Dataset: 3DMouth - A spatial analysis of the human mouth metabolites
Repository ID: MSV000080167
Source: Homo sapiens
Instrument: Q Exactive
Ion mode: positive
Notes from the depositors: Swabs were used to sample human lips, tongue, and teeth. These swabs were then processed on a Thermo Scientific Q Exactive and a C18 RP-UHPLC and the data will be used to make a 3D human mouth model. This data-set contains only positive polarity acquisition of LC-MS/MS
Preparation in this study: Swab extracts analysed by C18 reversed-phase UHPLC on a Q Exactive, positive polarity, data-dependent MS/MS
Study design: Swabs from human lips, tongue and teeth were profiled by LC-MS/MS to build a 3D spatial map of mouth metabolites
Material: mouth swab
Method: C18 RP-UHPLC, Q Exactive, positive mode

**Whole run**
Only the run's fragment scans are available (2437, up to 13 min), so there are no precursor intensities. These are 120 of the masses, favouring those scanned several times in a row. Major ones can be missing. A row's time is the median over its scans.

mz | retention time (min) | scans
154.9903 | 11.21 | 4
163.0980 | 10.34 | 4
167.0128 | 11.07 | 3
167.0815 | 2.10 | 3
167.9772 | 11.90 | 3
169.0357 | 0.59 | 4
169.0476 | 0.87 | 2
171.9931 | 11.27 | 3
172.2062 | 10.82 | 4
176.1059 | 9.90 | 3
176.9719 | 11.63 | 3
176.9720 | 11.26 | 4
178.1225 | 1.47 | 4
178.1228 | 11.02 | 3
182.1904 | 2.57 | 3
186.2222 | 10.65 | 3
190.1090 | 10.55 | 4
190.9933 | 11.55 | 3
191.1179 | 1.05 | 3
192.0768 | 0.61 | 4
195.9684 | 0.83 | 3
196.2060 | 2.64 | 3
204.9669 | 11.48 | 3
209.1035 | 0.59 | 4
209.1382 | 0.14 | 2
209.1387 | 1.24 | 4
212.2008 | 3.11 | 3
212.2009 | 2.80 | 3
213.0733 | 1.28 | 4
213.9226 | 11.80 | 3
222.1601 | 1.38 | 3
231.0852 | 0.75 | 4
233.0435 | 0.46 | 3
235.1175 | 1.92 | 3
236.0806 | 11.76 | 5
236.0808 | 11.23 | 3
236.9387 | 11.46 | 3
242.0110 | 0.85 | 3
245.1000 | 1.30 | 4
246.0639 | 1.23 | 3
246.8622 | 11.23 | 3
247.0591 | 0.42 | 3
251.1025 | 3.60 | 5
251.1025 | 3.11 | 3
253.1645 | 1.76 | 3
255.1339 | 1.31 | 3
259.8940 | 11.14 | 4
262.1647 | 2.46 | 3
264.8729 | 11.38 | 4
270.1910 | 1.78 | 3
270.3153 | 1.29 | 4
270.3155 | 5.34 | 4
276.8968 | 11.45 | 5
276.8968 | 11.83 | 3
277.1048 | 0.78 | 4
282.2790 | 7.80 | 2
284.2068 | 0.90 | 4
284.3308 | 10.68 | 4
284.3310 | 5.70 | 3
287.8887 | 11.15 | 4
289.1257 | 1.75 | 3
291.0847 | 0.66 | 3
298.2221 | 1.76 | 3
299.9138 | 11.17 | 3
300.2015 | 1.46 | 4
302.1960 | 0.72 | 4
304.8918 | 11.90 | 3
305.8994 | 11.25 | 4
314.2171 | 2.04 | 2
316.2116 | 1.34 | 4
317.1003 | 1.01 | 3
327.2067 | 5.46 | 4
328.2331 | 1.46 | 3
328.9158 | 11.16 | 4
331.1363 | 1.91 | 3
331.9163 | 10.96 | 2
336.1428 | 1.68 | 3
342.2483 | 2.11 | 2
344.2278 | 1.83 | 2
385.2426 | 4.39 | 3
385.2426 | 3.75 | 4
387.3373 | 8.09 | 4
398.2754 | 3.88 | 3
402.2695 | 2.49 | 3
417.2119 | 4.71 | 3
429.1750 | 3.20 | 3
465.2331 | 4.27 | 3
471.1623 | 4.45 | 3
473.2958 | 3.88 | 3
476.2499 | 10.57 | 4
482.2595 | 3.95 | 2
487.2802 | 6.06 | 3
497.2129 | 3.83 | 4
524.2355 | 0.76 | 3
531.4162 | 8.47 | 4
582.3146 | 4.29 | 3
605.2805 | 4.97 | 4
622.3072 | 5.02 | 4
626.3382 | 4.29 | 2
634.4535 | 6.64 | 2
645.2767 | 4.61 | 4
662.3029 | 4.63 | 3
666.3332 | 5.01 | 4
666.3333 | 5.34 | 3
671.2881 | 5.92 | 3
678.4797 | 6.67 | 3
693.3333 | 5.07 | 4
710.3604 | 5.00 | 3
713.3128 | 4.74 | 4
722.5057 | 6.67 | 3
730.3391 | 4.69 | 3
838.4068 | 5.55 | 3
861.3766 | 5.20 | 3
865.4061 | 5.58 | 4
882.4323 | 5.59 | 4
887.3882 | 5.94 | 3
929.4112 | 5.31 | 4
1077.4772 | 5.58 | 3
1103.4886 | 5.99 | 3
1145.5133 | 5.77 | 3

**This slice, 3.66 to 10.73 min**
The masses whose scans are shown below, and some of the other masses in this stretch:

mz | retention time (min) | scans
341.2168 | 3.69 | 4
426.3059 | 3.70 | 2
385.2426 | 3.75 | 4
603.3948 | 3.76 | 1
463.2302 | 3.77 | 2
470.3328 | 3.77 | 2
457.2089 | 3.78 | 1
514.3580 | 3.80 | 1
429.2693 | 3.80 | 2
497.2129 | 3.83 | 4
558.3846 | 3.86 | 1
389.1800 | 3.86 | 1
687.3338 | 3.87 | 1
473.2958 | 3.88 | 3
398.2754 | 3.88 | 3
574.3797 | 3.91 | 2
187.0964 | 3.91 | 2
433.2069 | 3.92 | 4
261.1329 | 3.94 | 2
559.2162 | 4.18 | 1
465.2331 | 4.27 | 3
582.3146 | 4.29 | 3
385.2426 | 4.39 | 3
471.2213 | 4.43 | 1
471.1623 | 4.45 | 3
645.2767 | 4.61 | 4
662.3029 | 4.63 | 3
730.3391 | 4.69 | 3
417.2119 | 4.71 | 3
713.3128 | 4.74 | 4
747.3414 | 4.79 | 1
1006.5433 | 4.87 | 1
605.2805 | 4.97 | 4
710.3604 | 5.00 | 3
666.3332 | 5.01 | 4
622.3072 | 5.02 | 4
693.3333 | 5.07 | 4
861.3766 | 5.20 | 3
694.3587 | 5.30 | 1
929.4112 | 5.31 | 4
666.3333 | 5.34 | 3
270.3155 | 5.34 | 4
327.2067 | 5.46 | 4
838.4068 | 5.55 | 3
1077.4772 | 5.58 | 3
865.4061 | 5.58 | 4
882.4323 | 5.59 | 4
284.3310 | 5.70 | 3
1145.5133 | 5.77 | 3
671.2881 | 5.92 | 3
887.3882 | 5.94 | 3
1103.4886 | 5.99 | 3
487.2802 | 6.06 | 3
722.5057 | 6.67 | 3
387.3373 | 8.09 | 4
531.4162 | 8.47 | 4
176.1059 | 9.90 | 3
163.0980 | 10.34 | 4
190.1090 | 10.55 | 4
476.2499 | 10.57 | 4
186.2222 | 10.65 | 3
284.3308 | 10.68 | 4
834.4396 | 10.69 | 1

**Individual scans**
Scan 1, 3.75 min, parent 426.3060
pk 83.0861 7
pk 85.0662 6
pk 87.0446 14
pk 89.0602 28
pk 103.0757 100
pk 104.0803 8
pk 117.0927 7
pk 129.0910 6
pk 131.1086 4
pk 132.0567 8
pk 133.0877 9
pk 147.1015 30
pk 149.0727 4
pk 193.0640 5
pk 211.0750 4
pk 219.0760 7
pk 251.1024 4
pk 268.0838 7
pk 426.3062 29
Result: Likely formula C20H40O8 ([M+NH4]+, ion C20H44NO8+). Estimated probability 0.85.

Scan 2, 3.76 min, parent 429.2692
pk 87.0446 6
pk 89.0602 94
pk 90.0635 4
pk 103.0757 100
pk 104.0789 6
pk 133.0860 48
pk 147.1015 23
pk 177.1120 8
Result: Likely nonaethylene glycol monomethyl ether, COCCOCCOCCOCCOCCOCCOCCOCCOCCO (C19H40O10, [M+H]+). Estimated probability 0.76. Likely class: Organooxygen compounds.
Possible structures for C19H40O10 [M+H]+ (probability):
- nonaethylene glycol monomethyl ether, COCCOCCOCCOCCOCCOCCOCCOCCOCCO: 0.76
- none of these: 0.24

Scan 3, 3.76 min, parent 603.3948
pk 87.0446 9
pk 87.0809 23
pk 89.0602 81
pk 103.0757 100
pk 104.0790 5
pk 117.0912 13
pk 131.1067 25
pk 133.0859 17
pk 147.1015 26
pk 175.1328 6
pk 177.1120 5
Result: Tentative composition C28H59O13+. Estimated probability 0.79. Likely class: Organooxygen compounds.

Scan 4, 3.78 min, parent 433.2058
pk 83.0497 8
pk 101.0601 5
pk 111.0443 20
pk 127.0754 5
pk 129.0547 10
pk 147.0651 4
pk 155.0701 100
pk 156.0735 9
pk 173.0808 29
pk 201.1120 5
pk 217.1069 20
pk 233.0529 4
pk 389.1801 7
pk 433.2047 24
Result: Tentatively 1,4,7,14,17,20-hexaoxacyclohexacosane-8,13,21,26-tetrone, O=C1CCCCC(=O)OCCOCCOC(=O)CCCCC(=O)OCCOCCO1 (C20H32O10, [M+H]+). Estimated probability 0.66. Likely class: Carboxylic acids and derivatives.
Possible structures for C20H32O10 [M+H]+ (probability):
- 1,4,7,14,17,20-hexaoxacyclohexacosane-8,13,21,26-tetrone, O=C1CCCCC(=O)OCCOCCOC(=O)CCCCC(=O)OCCOCCO1: 0.66
- none of these: 0.34

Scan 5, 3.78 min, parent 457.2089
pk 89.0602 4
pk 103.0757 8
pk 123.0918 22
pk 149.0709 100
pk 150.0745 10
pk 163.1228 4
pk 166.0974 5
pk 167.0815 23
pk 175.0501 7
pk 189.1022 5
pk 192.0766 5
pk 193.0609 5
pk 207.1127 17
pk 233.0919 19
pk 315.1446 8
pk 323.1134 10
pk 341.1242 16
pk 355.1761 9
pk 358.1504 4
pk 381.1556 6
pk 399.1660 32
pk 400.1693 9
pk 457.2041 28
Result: Tentative composition C20H34NaO10+. This ion alone may not settle the call.

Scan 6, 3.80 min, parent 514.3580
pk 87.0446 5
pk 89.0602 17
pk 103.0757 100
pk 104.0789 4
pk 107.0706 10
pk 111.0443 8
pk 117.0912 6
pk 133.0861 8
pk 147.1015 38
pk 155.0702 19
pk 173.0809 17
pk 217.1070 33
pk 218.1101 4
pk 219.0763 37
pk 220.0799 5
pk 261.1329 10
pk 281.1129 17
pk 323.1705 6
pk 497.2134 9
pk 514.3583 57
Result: Tentative composition C24H52NO10+. This ion alone may not settle the call. Estimated probability 0.53.

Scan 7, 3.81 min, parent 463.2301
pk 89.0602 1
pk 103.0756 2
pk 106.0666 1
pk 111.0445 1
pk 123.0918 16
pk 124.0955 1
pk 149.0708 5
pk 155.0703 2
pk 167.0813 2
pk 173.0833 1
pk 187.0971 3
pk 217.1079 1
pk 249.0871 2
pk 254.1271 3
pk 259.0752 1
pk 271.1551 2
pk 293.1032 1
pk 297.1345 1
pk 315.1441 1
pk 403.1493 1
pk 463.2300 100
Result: Tentative composition C20H40KO9+. This ion alone may not settle the call.

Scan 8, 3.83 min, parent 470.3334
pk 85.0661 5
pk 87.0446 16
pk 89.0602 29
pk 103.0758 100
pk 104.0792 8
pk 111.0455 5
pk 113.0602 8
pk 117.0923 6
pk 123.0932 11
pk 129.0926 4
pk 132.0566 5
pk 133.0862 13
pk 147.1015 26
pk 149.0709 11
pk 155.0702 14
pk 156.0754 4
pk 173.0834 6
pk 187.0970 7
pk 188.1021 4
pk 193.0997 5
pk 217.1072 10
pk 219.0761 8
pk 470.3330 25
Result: By mass alone: 123.0932 C7H11N2+, 111.0455 C6H7O2+, 89.0602 C4H9O2+, 87.0446 C4H7O2+, 85.0661 C5H9O+. Commonly read as 89.0602 (polyethylene glycol unit), though other structures fit.

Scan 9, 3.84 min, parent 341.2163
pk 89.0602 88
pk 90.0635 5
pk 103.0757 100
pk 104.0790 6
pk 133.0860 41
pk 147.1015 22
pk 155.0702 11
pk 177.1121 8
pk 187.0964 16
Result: Tentatively COCCOCCOCCOCCOCCOCCOCCO or a related isomer (C15H32O8, [M+H]+). Estimated probability 0.52. Likely class: Organooxygen compounds.
Possible structures for C15H32O8 [M+H]+ (probability):
- COCCOCCOCCOCCOCCOCCOCCO: 0.49
- none of these: 0.51

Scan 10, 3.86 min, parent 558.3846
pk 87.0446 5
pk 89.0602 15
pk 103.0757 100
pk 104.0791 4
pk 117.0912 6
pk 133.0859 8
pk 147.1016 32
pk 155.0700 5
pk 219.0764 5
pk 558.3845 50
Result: Likely formula C26H52O11 ([M+NH4]+, ion C26H56NO11+). Estimated probability 0.86.
Possible structures (probability):
- COCCOCCOCCOCCOCCOCCOCCOCCOCCCCC(=O)OC(C)(C)C as [M+NH4]+ (in silico): 0.08
- CCCNCCOCCOCCOCCOCCOCCOCCOCCOCCOCCOCCOC as [M+H]+: 0.07
- COCCOCCOCCOCCOCCOCCOCCOCCOC(C)C(=O)OC(C)CC(C)C as [M+NH4]+: 0.03
- none of these: 0.82

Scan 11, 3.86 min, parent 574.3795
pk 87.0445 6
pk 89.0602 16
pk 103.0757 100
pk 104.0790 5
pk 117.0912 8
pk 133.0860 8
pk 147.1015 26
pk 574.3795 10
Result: Tentatively C=CCOCCOCCOCCOCCOCCOCCOCCOCCOCCOCCOCCOC (C26H52O12, [M+NH4]+). Estimated probability 0.50. Likely class: Organooxygen compounds.
Possible structures for C26H52O12 [M+NH4]+ (probability):
- C=CCOCCOCCOCCOCCOCCOCCOCCOCCOCCOCCOCCOC: 0.50
- COCCOCCOCCOCCOCCOCCOCCOCCOCCOCCOC1CCCCO1: 0.06
- COCCOCCOCCOCCOCCOCCOCCOCCOCCOCCC(=O)OC(C)(C)C: 0.05
- none of these: 0.39

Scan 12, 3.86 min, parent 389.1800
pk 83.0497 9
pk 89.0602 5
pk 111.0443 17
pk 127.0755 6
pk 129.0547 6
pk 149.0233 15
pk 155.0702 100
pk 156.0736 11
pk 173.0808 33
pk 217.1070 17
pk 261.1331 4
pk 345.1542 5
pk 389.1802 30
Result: Tentatively 1,4,7,14,17-pentaoxacyclotricosane-8,13,18,23-tetrone, O=C1CCCCC(=O)OCCOC(=O)CCCCC(=O)OCCOCCO1 (C18H28O9, [M+H]+). Estimated probability 0.65.
Possible structures for C18H28O9 [M+H]+ (probability):
- 1,4,7,14,17-pentaoxacyclotricosane-8,13,18,23-tetrone, O=C1CCCCC(=O)OCCOC(=O)CCCCC(=O)OCCOCCO1: 0.65
- none of these: 0.35

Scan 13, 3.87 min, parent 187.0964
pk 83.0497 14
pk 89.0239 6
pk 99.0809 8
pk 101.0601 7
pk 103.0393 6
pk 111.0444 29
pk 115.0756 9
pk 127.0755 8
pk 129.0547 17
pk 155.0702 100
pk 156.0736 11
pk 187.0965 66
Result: Likely formula C9H14O4 ([M+H]+, ion C9H15O4+). Estimated probability 0.75.

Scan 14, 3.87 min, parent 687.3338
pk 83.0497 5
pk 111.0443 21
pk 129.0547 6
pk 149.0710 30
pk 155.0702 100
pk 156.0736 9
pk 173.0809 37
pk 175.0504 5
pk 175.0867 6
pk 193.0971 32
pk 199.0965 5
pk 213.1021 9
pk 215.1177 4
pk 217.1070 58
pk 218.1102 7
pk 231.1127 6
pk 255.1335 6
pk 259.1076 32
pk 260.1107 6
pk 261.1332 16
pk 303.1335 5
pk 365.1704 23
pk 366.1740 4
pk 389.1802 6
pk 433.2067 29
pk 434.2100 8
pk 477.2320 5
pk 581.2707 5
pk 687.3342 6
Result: Tentative composition C32H51N2O14+. Estimated probability 0.85.

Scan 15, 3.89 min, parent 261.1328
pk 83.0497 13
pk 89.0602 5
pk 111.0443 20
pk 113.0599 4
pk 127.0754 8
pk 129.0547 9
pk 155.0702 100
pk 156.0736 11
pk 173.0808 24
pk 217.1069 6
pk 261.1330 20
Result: Likely magnesium adduct ion: MgC12H19N3O2+. Estimated probability 0.65.

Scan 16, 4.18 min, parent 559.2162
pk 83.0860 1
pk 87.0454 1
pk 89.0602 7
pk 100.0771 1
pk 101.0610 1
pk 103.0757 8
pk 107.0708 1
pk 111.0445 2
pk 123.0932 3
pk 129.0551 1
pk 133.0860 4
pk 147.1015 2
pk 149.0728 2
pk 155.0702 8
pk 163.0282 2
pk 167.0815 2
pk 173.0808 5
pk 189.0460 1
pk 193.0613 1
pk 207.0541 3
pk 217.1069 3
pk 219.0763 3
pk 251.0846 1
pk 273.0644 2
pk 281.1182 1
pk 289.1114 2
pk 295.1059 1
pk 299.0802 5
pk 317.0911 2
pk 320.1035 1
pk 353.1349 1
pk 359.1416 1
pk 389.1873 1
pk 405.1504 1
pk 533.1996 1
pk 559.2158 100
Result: Likely formula C24H40O12 ([M+K]+, ion C24H40KO12+). This ion alone may not settle the call. Estimated probability 0.83.

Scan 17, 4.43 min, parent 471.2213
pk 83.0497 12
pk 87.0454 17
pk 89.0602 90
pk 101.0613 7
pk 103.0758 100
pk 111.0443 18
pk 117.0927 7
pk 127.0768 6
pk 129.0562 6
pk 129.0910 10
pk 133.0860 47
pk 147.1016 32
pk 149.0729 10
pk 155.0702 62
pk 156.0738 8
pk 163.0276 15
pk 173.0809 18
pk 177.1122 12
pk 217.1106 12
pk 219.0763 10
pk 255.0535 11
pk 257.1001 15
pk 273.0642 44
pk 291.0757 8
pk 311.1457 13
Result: By mass alone: 127.0768 C7H11O2+, 117.0927 C6H13O2+, 101.0613 C5H9O2+, 89.0602 C4H9O2+, 87.0454 C4H7O2+. Commonly read as 89.0602 (polyethylene glycol unit), though other structures fit.

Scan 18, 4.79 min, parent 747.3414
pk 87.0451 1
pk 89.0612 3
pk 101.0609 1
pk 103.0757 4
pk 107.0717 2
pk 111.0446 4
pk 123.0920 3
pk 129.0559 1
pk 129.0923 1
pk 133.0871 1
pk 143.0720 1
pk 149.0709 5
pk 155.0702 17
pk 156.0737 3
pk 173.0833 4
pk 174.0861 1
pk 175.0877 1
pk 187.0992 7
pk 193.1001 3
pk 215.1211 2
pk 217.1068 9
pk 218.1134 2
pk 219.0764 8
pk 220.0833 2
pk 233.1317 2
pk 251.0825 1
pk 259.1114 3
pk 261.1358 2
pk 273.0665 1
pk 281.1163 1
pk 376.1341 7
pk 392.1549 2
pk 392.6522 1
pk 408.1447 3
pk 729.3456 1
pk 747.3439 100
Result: By mass alone: 123.0920 C7H11N2+, 89.0612 C4H9O2+, 87.0451 C4H7O2+. Commonly read as 89.0612 (polyethylene glycol unit), though other structures fit.

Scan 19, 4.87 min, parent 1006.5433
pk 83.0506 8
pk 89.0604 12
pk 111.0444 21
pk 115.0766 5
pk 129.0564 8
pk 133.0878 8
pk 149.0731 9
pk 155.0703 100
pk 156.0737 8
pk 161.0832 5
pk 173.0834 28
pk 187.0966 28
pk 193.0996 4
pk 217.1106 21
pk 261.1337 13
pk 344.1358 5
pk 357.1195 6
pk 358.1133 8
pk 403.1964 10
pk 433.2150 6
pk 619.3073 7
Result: By mass alone: 89.0604 C4H9O2+, 83.0506 C5H7O+.

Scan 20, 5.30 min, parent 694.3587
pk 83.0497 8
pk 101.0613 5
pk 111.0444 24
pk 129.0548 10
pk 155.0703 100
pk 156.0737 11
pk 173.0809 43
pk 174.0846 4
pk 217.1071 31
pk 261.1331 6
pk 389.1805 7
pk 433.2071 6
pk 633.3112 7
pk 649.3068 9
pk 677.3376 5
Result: Tentative composition C32H56NO15+. Estimated probability 0.53.

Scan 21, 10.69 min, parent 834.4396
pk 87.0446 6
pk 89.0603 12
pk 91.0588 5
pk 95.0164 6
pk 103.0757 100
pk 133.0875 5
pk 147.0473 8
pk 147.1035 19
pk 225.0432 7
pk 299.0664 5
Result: By mass alone: 89.0603 C4H9O2+, 87.0446 C4H7O2+.

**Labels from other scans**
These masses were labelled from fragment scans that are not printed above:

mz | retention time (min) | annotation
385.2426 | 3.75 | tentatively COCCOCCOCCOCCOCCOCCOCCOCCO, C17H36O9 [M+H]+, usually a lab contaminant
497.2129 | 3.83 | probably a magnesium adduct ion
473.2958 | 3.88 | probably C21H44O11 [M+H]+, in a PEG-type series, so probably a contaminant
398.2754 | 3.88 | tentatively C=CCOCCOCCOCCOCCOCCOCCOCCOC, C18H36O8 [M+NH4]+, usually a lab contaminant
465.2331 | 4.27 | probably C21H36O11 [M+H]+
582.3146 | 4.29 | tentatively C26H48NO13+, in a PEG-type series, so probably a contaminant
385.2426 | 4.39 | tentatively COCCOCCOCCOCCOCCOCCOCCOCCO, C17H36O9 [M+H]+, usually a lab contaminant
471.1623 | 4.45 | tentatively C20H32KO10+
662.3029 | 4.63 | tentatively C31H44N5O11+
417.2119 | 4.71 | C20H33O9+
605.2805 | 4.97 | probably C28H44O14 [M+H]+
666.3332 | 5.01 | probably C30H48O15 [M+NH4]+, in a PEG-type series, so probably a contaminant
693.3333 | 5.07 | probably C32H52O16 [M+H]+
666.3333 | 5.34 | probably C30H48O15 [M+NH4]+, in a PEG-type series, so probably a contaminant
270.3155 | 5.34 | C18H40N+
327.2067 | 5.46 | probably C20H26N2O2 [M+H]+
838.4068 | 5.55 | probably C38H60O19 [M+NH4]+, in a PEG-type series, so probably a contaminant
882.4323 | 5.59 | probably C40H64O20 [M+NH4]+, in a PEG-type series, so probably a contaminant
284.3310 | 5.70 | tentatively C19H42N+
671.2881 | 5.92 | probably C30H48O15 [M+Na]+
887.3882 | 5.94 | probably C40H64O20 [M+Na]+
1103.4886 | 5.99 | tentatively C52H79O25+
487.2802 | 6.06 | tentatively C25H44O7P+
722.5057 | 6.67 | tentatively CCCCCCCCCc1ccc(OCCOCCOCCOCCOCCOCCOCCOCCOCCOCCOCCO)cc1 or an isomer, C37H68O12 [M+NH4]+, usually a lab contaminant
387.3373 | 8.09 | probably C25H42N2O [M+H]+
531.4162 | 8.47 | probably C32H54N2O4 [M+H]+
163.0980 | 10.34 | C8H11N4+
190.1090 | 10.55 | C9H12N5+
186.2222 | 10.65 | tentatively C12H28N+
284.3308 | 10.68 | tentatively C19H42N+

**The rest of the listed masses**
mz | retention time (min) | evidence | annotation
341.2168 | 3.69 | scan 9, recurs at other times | tentatively COCCOCCOCCOCCOCCOCCOCCO or an isomer, C15H32O8 [M+H]+, usually a lab contaminant (perhaps background, or a peak's tail)
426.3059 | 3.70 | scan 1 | probably C20H40O8 [M+NH4]+, in a PEG-type series, so probably a contaminant
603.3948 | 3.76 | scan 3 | tentatively C28H59O13+
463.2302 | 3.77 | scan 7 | tentatively C20H40KO9+, in a PEG-type series, so probably a contaminant
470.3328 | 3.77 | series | likely a PEG-type polymer or detergent, one of a series 44.026 Da apart in neutral mass
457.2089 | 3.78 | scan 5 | tentatively C20H34NaO10+
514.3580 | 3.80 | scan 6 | tentatively C24H52NO10+, in a PEG-type series, so probably a contaminant
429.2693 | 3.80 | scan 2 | likely nonaethylene glycol monomethyl ether, C19H40O10 [M+H]+, usually a lab contaminant
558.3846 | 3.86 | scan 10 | probably C26H52O11 [M+NH4]+, in a PEG-type series, so probably a contaminant
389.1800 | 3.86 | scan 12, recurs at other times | tentatively 1,4,7,14,17-pentaoxacyclotricosane-8,13,18,23-tetrone, C18H28O9 [M+H]+, usually a lab contaminant (perhaps background, or a peak's tail)
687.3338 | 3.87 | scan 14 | tentatively C32H51N2O14+
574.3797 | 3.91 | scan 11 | tentatively C=CCOCCOCCOCCOCCOCCOCCOCCOCCOCCOCCOCCOC, C26H52O12 [M+NH4]+, usually a lab contaminant
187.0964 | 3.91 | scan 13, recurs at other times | probably C9H14O4 [M+H]+ (perhaps background, or a peak's tail)
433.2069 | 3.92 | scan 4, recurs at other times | tentatively 1,4,7,14,17,20-hexaoxacyclohexacosane-8,13,21,26-tetrone, C20H32O10 [M+H]+, usually a lab contaminant (perhaps background, or a peak's tail)
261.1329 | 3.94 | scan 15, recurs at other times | probably a magnesium adduct ion (perhaps background, or a peak's tail)
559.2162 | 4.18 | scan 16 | probably C24H40O12 [M+K]+
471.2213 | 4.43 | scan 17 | unassigned
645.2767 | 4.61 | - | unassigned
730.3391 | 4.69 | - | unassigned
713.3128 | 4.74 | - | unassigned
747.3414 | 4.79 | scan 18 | unassigned
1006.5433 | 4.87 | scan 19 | unassigned
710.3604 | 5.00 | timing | probably [M+NH4]+ of the molecule that gives 693.3333 (C32H52O16)
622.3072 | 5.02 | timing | probably [M+NH4]+ of the molecule that gives 605.2805 (C28H44O14)
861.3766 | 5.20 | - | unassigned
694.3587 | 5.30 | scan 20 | tentatively C32H56NO15+
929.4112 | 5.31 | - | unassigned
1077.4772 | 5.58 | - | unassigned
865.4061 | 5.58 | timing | probably [M+H]+ of the molecule that gives 882.4323 (C40H64O20), in a PEG-type series, so probably a contaminant
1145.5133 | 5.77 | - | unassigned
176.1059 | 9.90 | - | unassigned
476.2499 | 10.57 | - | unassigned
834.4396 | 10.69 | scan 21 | unassigned

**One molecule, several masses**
- At 4.97 min, 2 masses probably come from one molecule, C28H44O14: 605.2805 [M+H]+ and 622.3072 [M+NH4]+.
- At 5.07 min, 2 masses probably come from one molecule, C32H52O16: 693.3333 [M+H]+ and 710.3604 [M+NH4]+.
- At 5.59 min, 2 masses probably come from one molecule, C40H64O20, in a PEG-type series, so probably a contaminant: 882.4323 [M+NH4]+ and 865.4061 [M+H]+.